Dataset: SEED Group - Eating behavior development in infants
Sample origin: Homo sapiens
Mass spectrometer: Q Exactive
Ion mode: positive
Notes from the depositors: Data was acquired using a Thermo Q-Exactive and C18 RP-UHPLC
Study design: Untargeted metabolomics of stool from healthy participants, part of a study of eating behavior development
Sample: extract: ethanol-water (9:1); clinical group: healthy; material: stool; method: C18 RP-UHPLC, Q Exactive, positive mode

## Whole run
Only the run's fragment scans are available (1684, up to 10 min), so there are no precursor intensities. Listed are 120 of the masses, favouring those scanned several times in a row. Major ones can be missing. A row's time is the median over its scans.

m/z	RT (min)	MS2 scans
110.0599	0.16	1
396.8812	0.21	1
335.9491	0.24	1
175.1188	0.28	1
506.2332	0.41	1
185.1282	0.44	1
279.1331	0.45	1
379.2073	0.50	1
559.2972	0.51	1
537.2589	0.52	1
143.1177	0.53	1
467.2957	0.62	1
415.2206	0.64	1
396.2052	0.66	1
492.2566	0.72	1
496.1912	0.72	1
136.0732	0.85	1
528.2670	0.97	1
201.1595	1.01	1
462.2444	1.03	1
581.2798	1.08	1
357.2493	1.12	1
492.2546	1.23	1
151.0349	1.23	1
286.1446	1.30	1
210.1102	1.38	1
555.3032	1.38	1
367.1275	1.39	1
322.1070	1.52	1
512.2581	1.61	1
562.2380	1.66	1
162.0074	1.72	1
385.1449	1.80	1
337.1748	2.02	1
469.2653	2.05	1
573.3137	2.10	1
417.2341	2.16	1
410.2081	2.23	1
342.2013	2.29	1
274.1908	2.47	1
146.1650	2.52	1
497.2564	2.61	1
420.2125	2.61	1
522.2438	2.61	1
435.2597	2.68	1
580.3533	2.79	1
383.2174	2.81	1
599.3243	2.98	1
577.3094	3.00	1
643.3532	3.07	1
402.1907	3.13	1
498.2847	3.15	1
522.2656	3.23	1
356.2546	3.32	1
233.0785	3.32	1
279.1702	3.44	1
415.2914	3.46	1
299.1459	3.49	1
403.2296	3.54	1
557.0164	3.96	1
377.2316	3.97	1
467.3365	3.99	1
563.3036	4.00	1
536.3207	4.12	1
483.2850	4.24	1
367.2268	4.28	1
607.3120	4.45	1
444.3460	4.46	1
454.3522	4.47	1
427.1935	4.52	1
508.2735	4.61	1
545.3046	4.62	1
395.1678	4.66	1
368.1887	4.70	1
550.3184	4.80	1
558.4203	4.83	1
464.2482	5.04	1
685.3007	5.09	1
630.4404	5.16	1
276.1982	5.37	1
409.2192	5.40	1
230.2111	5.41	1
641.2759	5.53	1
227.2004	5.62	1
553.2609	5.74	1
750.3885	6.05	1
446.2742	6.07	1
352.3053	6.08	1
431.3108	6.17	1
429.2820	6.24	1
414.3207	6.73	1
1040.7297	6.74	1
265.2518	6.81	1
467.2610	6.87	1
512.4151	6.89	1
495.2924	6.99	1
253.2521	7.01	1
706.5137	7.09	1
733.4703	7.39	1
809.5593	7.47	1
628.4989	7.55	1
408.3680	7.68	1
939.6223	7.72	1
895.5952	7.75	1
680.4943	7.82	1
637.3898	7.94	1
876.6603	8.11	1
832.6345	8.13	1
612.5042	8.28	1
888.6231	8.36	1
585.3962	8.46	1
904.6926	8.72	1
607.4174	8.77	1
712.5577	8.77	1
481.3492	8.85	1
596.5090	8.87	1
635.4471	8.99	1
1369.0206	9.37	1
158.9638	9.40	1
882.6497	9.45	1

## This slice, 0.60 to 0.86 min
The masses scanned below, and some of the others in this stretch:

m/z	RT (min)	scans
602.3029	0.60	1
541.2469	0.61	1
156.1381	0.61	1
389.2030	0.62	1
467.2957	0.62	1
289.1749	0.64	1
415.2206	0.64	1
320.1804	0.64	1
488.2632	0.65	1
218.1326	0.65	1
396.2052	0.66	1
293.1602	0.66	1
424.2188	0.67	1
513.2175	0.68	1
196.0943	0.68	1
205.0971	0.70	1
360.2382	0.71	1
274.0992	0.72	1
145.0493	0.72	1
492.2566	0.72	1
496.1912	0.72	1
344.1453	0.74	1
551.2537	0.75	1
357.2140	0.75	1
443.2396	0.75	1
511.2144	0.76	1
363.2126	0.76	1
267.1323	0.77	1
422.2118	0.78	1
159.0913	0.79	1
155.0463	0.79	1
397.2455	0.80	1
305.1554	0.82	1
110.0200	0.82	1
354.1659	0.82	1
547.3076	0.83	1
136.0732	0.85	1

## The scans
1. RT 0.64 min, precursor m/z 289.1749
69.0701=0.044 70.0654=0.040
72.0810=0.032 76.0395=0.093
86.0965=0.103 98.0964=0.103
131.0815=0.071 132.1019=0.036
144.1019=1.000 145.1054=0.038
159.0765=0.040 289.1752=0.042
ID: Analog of Leucylvaline (CC(C)CC(N)C(=O)NC(C(=O)O)C(C)C); mass difference +58.0055, +C2H2O2. Formula C13H24N2O5, [M+H]+. Treat the relationship as a lead only.
Peaks: 289.1752 C13H25N2O5+ (precursor) | 144.1019 C7H14NO2+ | 132.1019 C6H14NO2+ | 86.0965 C5H12N+ | 72.0810 C4H10N+ | 70.0654 C4H8N+ | 69.0701 C5H9+

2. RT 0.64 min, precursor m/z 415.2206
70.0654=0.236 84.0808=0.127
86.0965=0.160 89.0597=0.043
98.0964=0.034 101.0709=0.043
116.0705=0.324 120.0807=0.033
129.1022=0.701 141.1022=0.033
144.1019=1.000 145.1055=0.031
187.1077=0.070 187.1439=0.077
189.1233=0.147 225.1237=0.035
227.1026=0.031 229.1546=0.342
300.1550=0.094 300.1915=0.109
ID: Ion formula probably C18H31N4O7+. This scan alone may not settle the call. Estimated probability 0.56.
Peaks: 300.1915 C14H26N3O4+ | 300.1550 C13H22N3O5+ | 229.1546 C11H21N2O3+ | 189.1233 C8H17N2O3+ | 187.1439 C9H19N2O2+ | 187.1077 C8H15N2O3+ | 144.1019 C7H14NO2+ | 129.1022 C6H13N2O+ | 116.0705 C5H10NO2+ | 101.0709 C4H9N2O+ | 89.0597 C4H9O2+ | 86.0965 C5H12N+ | 84.0808 C5H10N+ | 70.0654 C4H8N+

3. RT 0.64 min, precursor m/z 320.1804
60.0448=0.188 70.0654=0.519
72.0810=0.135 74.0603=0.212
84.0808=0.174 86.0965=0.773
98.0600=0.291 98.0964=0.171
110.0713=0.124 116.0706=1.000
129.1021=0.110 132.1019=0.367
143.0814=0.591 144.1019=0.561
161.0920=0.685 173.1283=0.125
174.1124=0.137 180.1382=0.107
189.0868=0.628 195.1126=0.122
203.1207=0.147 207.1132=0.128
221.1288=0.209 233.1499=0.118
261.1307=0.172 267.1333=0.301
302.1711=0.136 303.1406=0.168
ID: C13H26N3O6+; most likely C13H25N3O6 as [M+H]+. No structure assigned. Estimated probability 0.95. Likely class: Carboxylic acids and derivatives.
Chance of each structure for C13H25N3O6 [M+H]+: Ser-Thr-Ile, CCC(C)C(NC(=O)C(NC(=O)C(N)CO)C(C)O)C(=O)O, p=11% | Ser-Thr-Leu, CC(C)CC(NC(=O)C(NC(=O)C(N)CO)C(C)O)C(=O)O, p=9% | not listed, p=80%
Peaks: 302.1711 C13H24N3O5+ | 267.1333 C13H19N2O4+ | 233.1499 C10H21N2O4+ | 221.1288 C12H17N2O2+ | 207.1132 C11H15N2O2+ | 195.1126 C10H15N2O2+ | 189.0868 C7H13N2O4+ | 180.1382 C11H18NO+ | 174.1124 C8H16NO3+ | 173.1283 C8H17N2O2+ | 161.0920 C6H13N2O3+ | 144.1019 C7H14NO2+ | 143.0814 C6H11N2O2+ | 132.1019 C6H14NO2+ | 129.1021 C6H13N2O+ | 116.0706 C5H10NO2+ | 110.0713 C5H8N3+ | 98.0964 C6H12N+ | 98.0600 C5H8NO+ | 86.0965 C5H12N+ | 84.0808 C5H10N+ | 74.0603 C3H8NO+ | 72.0810 C4H10N+ | 70.0654 C4H8N+ | 60.0448 C2H6NO+

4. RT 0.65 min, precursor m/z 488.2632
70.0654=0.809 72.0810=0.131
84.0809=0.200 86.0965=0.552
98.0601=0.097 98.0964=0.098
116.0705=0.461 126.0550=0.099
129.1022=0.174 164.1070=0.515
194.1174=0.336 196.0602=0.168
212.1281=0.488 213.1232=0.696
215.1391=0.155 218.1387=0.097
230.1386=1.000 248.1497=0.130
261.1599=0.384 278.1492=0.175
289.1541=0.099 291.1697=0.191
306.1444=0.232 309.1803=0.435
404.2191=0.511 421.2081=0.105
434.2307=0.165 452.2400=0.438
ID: C22H38N3O9+; most likely C22H37N3O9 as [M+H]+. No structure assigned. Estimated probability 0.96.
Chance of each structure for C22H37N3O9 [M+H]+: CC(C)CC(NCC(=O)C(O)C(O)C(O)CO)C(=O)N1CCCC1C(=O)N1CCCC1C(=O)O (in silico), p=12% | CCC(C)C(NCC(=O)C(O)C(O)C(O)CO)C(=O)N1CCCC1C(=O)N1CCCC1C(=O)O (in silico), p=4% | not listed, p=84%
Peaks: 452.2400 C22H34N3O7+ | 404.2191 C21H30N3O5+ | 309.1803 C16H25N2O4+ | 306.1444 C17H22O5+• | 291.1697 C16H23N2O3+ | 278.1492 C14H20N3O3+ | 261.1599 C15H21N2O2+ | 248.1497 C11H22NO5+ | 230.1386 C11H20NO4+ | 218.1387 C10H20NO4+ | 215.1391 C10H19N2O3+ | 213.1232 C10H17N2O3+ | 212.1281 C11H18NO3+ | 196.0602 C9H10NO4+ | 194.1174 C11H16NO2+ | 164.1070 C10H14NO+ | 129.1022 C6H13N2O+ | 126.0550 C6H8NO2+ | 116.0705 C5H10NO2+ | 98.0964 C6H12N+ | 98.0601 C5H8NO+ | 86.0965 C5H12N+ | 84.0809 C5H10N+ | 72.0810 C4H10N+ | 70.0654 C4H8N+

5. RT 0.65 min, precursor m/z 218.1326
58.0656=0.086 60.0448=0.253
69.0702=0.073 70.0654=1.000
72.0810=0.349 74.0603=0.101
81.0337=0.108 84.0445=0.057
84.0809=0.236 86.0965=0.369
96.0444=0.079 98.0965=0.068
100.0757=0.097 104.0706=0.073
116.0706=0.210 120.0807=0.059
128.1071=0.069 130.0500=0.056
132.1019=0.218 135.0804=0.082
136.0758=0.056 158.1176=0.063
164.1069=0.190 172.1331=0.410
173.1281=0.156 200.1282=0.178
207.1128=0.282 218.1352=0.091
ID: Small ions: 128.1071 C7H14NO+, 100.0757 C5H10NO+, 98.0965 C6H12N+, 86.0965 C5H12N+, 84.0809 C5H10N+, 84.0445 C4H6NO+, 74.0603 C3H8NO+, 72.0810 C4H10N+, 70.0654 C4H8N+, 69.0702 C5H9+, 60.0448 C2H6NO+, 58.0656 C3H8N+. No formula scored well. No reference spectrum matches.

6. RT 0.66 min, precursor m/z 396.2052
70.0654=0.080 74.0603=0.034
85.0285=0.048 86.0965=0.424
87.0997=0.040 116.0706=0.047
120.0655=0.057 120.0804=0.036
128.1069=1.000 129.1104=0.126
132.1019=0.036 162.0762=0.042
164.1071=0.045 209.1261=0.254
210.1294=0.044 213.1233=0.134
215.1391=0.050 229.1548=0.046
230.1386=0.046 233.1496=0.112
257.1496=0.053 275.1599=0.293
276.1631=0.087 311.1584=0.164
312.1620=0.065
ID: Small ions: 128.1069 C7H14NO+, 120.0655 C4H10NO3+, 86.0965 C5H12N+, 70.0654 C4H8N+. No formula scored well. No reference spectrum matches.

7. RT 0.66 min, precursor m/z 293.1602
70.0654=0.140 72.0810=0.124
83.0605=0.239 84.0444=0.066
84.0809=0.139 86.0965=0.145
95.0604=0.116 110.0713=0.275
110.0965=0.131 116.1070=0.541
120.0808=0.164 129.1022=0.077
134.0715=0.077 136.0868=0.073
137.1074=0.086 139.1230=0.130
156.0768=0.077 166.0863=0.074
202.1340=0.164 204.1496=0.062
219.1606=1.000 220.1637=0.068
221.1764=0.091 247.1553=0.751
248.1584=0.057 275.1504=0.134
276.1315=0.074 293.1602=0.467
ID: C14H21N4O3+; most likely C14H20N4O3 as [M+H]+. No structure assigned. Estimated probability 0.74. Likely class: Carboxylic acids and derivatives.
Peaks: 293.1602 C14H21N4O3+ (precursor) | 275.1504 C14H19N4O2+ | 247.1553 C13H19N4O+ | 221.1764 C12H21N4+ | 219.1606 C12H19N4+ | 204.1496 C12H18N3+ | 202.1340 C12H16N3+ | 166.0863 C9H12NO2+ | 156.0768 C6H10N3O2+ | 139.1230 C8H15N2+ | 137.1074 C8H13N2+ | 136.0868 C7H10N3+ | 134.0715 C7H8N3+ | 129.1022 C6H13N2O+ | 120.0808 C8H10N+ | 116.1070 C6H14NO+ | 110.0965 C7H12N+ | 110.0713 C5H8N3+ | 95.0604 C5H7N2+ | 86.0965 C5H12N+ | 84.0809 C5H10N+ | 84.0444 C4H6NO+ | 83.0605 C4H7N2+ | 72.0810 C4H10N+ | 70.0654 C4H8N+

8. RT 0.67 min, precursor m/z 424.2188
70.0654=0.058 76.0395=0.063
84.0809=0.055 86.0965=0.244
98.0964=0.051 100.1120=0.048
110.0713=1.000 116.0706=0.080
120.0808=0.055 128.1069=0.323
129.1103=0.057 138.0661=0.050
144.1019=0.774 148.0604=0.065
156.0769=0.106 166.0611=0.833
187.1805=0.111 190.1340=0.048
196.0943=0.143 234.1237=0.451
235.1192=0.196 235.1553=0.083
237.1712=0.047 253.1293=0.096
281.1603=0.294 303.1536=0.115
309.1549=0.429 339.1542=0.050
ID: C19H30N5O6+; most likely C19H29N5O6 as [M+H]+. No structure assigned. Estimated probability 0.92.
Peaks: 339.1542 C16H23N2O6+ | 309.1549 C14H21N4O4+ | 281.1603 C13H21N4O3+ | 253.1293 C11H17N4O3+ | 237.1712 C12H21N4O+ | 235.1553 C12H19N4O+ | 235.1192 C11H15N4O2+ | 234.1237 C12H16N3O2+ | 190.1340 C11H16N3+ | 187.1805 C10H23N2O+ | 166.0611 C7H8N3O2+ | 156.0769 C6H10N3O2+ | 148.0604 C5H10NO4+ | 144.1019 C7H14NO2+ | 138.0661 C6H8N3O+ | 128.1069 C7H14NO+ | 120.0808 C8H10N+ | 116.0706 C5H10NO2+ | 110.0713 C5H8N3+ | 100.1120 C6H14N+ | 98.0964 C6H12N+ | 86.0965 C5H12N+ | 84.0809 C5H10N+ | 76.0395 C2H6NO2+ | 70.0654 C4H8N+

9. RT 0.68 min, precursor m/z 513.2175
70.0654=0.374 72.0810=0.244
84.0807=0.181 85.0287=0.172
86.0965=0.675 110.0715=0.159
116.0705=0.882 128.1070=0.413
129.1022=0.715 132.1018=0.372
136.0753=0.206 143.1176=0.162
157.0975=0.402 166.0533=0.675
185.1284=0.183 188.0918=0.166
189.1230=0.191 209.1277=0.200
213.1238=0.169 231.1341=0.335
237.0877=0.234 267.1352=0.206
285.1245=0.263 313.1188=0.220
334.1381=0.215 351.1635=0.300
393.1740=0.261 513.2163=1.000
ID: Ion formula probably C22H33N4O10+. Another ion of the same compound would help confirm this. Estimated probability 0.78.
Peaks: 513.2163 C22H33N4O10+ (precursor) | 334.1381 C16H20N3O5+ | 285.1245 C16H17N2O3+ | 267.1352 C13H19N2O4+ | 237.0877 C11H13N2O4+ | 231.1341 C10H19N2O4+ | 213.1238 C10H17N2O3+ | 209.1277 C11H17N2O2+ | 189.1230 C8H17N2O3+ | 188.0918 C8H14NO4+ | 185.1284 C9H17N2O2+ | 166.0533 C11H6N2+• | 157.0975 C7H13N2O2+ | 143.1176 C7H15N2O+ | 136.0753 C8H10NO+ | 132.1018 C6H14NO2+ | 129.1022 C6H13N2O+ | 128.1070 C7H14NO+ | 116.0705 C5H10NO2+ | 110.0715 C5H8N3+ | 86.0965 C5H12N+ | 85.0287 C4H5O2+ | 84.0807 C5H10N+ | 72.0810 C4H10N+ | 70.0654 C4H8N+

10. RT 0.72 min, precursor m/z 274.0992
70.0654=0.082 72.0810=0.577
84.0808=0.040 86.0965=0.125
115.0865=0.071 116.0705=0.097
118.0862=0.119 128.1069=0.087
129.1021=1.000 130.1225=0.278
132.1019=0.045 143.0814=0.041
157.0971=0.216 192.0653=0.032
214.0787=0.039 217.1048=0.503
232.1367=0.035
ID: Small ions: 118.0862 C5H12NO2+, 116.0705 C5H10NO2+, 115.0865 C5H11N2O+, 72.0810 C4H10N+, 70.0654 C4H8N+. No formula scored well. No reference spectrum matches.

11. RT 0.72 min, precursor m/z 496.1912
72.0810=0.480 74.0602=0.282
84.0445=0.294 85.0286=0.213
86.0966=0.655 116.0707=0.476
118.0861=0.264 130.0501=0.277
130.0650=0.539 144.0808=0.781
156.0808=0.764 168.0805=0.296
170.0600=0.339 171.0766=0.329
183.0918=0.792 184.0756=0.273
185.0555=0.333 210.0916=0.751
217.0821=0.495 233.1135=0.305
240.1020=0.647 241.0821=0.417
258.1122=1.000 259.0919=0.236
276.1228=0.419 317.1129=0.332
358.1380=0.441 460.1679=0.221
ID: C22H30N3O10+; most likely C22H29N3O10 as [M+H]+. No structure assigned. Estimated probability 0.93. Likely class: Carboxylic acids and derivatives.
Peaks: 358.1380 C18H20N3O5+ | 317.1129 C16H17N2O5+ | 276.1228 C15H18NO4+ | 259.0919 C10H15N2O6+ | 258.1122 C15H16NO3+ | 241.0821 C10H13N2O5+ | 240.1020 C15H14NO2+ | 233.1135 C9H17N2O5+ | 217.0821 C8H13N2O5+ | 210.0916 C14H12NO+ | 185.0555 C7H9N2O4+ | 184.0756 C12H10NO+ | 183.0918 C12H11N2+ | 171.0766 C7H11N2O3+ | 170.0600 C11H8NO+ | 168.0805 C12H10N+ | 156.0808 C11H10N+ | 144.0808 C10H10N+ | 130.0650 C9H8N+ | 130.0501 C5H8NO3+ | 118.0861 C5H12NO2+ | 116.0707 C5H10NO2+ | 86.0966 C5H12N+ | 85.0286 C4H5O2+ | 84.0445 C4H6NO+ | 74.0602 C3H8NO+ | 72.0810 C4H10N+

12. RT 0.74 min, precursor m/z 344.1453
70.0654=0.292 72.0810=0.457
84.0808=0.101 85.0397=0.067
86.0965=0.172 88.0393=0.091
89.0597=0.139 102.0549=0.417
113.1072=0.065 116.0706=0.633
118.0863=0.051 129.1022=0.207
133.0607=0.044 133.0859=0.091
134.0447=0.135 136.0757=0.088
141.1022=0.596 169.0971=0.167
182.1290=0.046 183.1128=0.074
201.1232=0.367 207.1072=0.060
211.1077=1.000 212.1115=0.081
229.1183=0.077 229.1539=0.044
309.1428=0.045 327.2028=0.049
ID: C14H22N3O7+; most likely C14H21N3O7 as [M+H]+. No structure assigned. Estimated probability 0.79.
Peaks: 229.1539 C11H21N2O3+ | 229.1183 C10H17N2O4+ | 211.1077 C10H15N2O3+ | 201.1232 C9H17N2O3+ | 183.1128 C9H15N2O2+ | 182.1290 C9H16N3O+ | 169.0971 C8H13N2O2+ | 141.1022 C7H13N2O+ | 136.0757 C8H10NO+ | 134.0447 C4H8NO4+ | 133.0607 C4H9N2O3+ | 129.1022 C6H13N2O+ | 118.0863 C5H12NO2+ | 116.0706 C5H10NO2+ | 113.1072 C6H13N2+ | 102.0549 C4H8NO2+ | 89.0597 C4H9O2+ | 88.0393 C3H6NO2+ | 86.0965 C5H12N+ | 85.0397 C3H5N2O+ | 84.0808 C5H10N+ | 72.0810 C4H10N+ | 70.0654 C4H8N+

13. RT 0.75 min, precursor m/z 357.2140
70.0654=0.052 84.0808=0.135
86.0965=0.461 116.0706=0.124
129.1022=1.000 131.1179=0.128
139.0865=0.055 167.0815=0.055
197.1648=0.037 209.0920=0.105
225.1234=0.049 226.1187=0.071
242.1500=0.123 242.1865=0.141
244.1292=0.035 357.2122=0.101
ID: C16H29N4O5+; most likely C16H28N4O5 as [M+H]+. No structure assigned. Estimated probability 0.98. Likely class: Carboxylic acids and derivatives.
Peaks: 357.2122 C16H29N4O5+ (precursor) | 242.1865 C12H24N3O2+ | 242.1500 C11H20N3O3+ | 226.1187 C10H16N3O3+ | 225.1234 C11H17N2O3+ | 209.0920 C10H13N2O3+ | 167.0815 C8H11N2O2+ | 139.0865 C7H11N2O+ | 131.1179 C6H15N2O+ | 129.1022 C6H13N2O+ | 116.0706 C5H10NO2+ | 86.0965 C5H12N+ | 84.0808 C5H10N+ | 70.0654 C4H8N+

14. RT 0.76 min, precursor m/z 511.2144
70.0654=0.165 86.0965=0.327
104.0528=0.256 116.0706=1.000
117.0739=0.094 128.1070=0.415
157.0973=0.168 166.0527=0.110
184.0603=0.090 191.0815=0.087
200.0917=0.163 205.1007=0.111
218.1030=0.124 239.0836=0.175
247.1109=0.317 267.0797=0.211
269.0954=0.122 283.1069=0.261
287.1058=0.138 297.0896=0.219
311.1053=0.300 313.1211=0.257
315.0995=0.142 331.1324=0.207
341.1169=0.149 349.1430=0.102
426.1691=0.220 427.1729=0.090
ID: C20H36N3O10S+; most likely C20H35N3O10S as [M+H]+. No structure assigned. What was isolated is the M+1 isotope of that ion. Estimated probability 0.75.

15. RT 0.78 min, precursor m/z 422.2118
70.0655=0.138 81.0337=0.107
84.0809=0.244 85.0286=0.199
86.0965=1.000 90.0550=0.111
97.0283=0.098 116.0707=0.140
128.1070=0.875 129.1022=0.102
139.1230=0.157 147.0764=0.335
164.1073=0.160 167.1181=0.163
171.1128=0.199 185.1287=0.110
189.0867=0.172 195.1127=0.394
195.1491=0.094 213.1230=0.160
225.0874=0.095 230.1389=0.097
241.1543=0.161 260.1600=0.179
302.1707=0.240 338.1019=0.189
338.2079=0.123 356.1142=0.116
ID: Ion formula probably C17H32N3O9+. Another ion of the same compound would help confirm this. Estimated probability 0.52.
Peaks: 302.1707 C13H24N3O5+ | 260.1600 C11H22N3O4+ | 241.1543 C12H21N2O3+ | 230.1389 C11H20NO4+ | 225.0874 C10H13N2O4+ | 213.1230 C10H17N2O3+ | 195.1491 C11H19N2O+ | 195.1127 C10H15N2O2+ | 189.0867 C7H13N2O4+ | 185.1287 C9H17N2O2+ | 171.1128 C8H15N2O2+ | 167.1181 C9H15N2O+ | 164.1073 C10H14NO+ | 147.0764 C5H11N2O3+ | 139.1230 C8H15N2+ | 129.1022 C6H13N2O+ | 128.1070 C7H14NO+ | 116.0707 C5H10NO2+ | 97.0283 C5H5O2+ | 90.0550 C3H8NO2+ | 86.0965 C5H12N+ | 85.0286 C4H5O2+ | 84.0809 C5H10N+ | 81.0337 C5H5O+ | 70.0655 C4H8N+

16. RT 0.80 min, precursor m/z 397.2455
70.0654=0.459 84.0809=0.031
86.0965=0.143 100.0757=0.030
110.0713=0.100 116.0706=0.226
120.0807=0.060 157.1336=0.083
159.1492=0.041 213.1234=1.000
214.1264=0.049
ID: C19H33N4O5+; most likely C19H32N4O5 as [M+H]+. No structure assigned. Estimated probability 0.96. Likely class: Polypeptides.
Chance of each structure for C19H32N4O5 [M+H]+: CC(C)CC(NC(=O)C(C)N)C(=O)N1CCCC1C(=O)N1CCCC1C(=O)O (in silico), p=9% | CCC(C)C(NC(=O)C(C)N)C(=O)N1CCCC1C(=O)N1CCCC1C(=O)O (in silico), p=7% | CC(C)CC(N)C(=O)NC(C)C(=O)N1CCCC1C(=O)N1CCCC1C(=O)O (in silico), p=3% | not listed, p=81%
Peaks: 213.1234 C10H17N2O3+ | 159.1492 C8H19N2O+ | 157.1336 C8H17N2O+ | 120.0807 C8H10N+ | 116.0706 C5H10NO2+ | 110.0713 C5H8N3+ | 86.0965 C5H12N+ | 70.0654 C4H8N+

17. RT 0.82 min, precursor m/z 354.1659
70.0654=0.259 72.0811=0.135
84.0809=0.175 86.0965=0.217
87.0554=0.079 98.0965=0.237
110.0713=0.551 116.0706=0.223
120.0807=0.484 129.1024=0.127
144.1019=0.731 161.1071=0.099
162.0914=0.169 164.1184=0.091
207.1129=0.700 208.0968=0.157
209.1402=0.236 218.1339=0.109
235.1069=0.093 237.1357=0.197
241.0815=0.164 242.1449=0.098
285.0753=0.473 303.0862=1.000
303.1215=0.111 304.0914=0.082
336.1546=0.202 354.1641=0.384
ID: Ion formula probably C16H24N3O6+. This scan alone may not settle the call. Estimated probability 0.65.
Chance of each structure for C16H23N3O6 [M+H]+: Ser-Thr-Phe, CC(O)C(NC(=O)C(N)CO)C(=O)NC(Cc1ccccc1)C(=O)O, p=45% | not listed, p=55%
Peaks: 354.1641 C16H24N3O6+ (precursor) | 336.1546 C16H22N3O5+ | 303.1215 C15H17N3O4+• | 241.0815 C10H13N2O5+ | 237.1357 C13H19NO3+• | 235.1069 C12H15N2O3+ | 209.1402 C12H19NO2+• | 208.0968 C11H14NO3+ | 207.1129 C11H15N2O2+ | 164.1184 C9H14N3+ | 162.0914 C10H12NO+ | 161.1071 C10H13N2+ | 144.1019 C7H14NO2+ | 129.1024 C6H13N2O+ | 120.0807 C8H10N+ | 116.0706 C5H10NO2+ | 110.0713 C5H8N3+ | 98.0965 C6H12N+ | 87.0554 C3H7N2O+ | 86.0965 C5H12N+ | 84.0809 C5H10N+ | 72.0811 C4H10N+ | 70.0654 C4H8N+

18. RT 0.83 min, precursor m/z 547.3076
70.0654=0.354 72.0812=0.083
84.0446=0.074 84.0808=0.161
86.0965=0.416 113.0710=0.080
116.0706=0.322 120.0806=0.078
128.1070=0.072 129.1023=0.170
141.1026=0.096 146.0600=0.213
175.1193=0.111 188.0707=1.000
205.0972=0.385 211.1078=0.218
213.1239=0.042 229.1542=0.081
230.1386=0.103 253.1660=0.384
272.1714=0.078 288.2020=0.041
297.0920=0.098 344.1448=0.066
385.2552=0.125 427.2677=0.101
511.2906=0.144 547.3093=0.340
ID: Losses from the precursor: C6H10O5 to 385.2552. Small ions: 141.1026 C7H13N2O+, 129.1023 C6H13N2O+, 128.1070 C7H14NO+, 120.0806 C8H10N+, 116.0706 C5H10NO2+, 113.0710 C5H9N2O+, 86.0965 C5H12N+, 84.0808 C5H10N+, 84.0446 C4H6NO+, 72.0812 C4H10N+, 70.0654 C4H8N+. No formula scored well. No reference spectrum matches.

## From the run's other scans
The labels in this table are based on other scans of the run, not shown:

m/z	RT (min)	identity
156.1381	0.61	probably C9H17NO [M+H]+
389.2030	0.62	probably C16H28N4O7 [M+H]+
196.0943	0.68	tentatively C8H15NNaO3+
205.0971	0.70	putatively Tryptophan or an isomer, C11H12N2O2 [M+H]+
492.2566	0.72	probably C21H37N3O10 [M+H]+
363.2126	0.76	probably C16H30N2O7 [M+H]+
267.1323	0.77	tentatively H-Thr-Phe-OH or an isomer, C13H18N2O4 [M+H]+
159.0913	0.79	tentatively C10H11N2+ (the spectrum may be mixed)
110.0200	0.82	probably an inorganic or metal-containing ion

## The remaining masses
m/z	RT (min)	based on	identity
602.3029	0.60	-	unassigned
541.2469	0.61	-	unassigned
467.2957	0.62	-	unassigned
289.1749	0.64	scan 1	probably C13H24N2O5 [M+H]+
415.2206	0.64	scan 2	tentatively C18H31N4O7+
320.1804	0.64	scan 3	probably C13H25N3O6 [M+H]+
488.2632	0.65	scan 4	probably C22H37N3O9 [M+H]+
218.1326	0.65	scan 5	unassigned
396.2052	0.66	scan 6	unassigned
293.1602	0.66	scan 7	probably C14H20N4O3 [M+H]+
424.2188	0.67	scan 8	probably C19H29N5O6 [M+H]+
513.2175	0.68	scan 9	tentatively C22H33N4O10+
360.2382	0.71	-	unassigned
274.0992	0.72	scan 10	unassigned
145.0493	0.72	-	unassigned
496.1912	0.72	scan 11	probably C22H29N3O10 [M+H]+
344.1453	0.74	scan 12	probably C14H21N3O7 [M+H]+
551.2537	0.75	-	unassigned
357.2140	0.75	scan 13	probably C16H28N4O5 [M+H]+
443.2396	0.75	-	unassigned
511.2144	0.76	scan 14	perhaps an isotope peak of C20H36N3O10S+
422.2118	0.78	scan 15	tentatively C17H32N3O9+
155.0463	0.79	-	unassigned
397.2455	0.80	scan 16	probably C19H32N4O5 [M+H]+
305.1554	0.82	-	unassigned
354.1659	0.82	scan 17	tentatively C16H24N3O6+
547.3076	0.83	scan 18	unassigned
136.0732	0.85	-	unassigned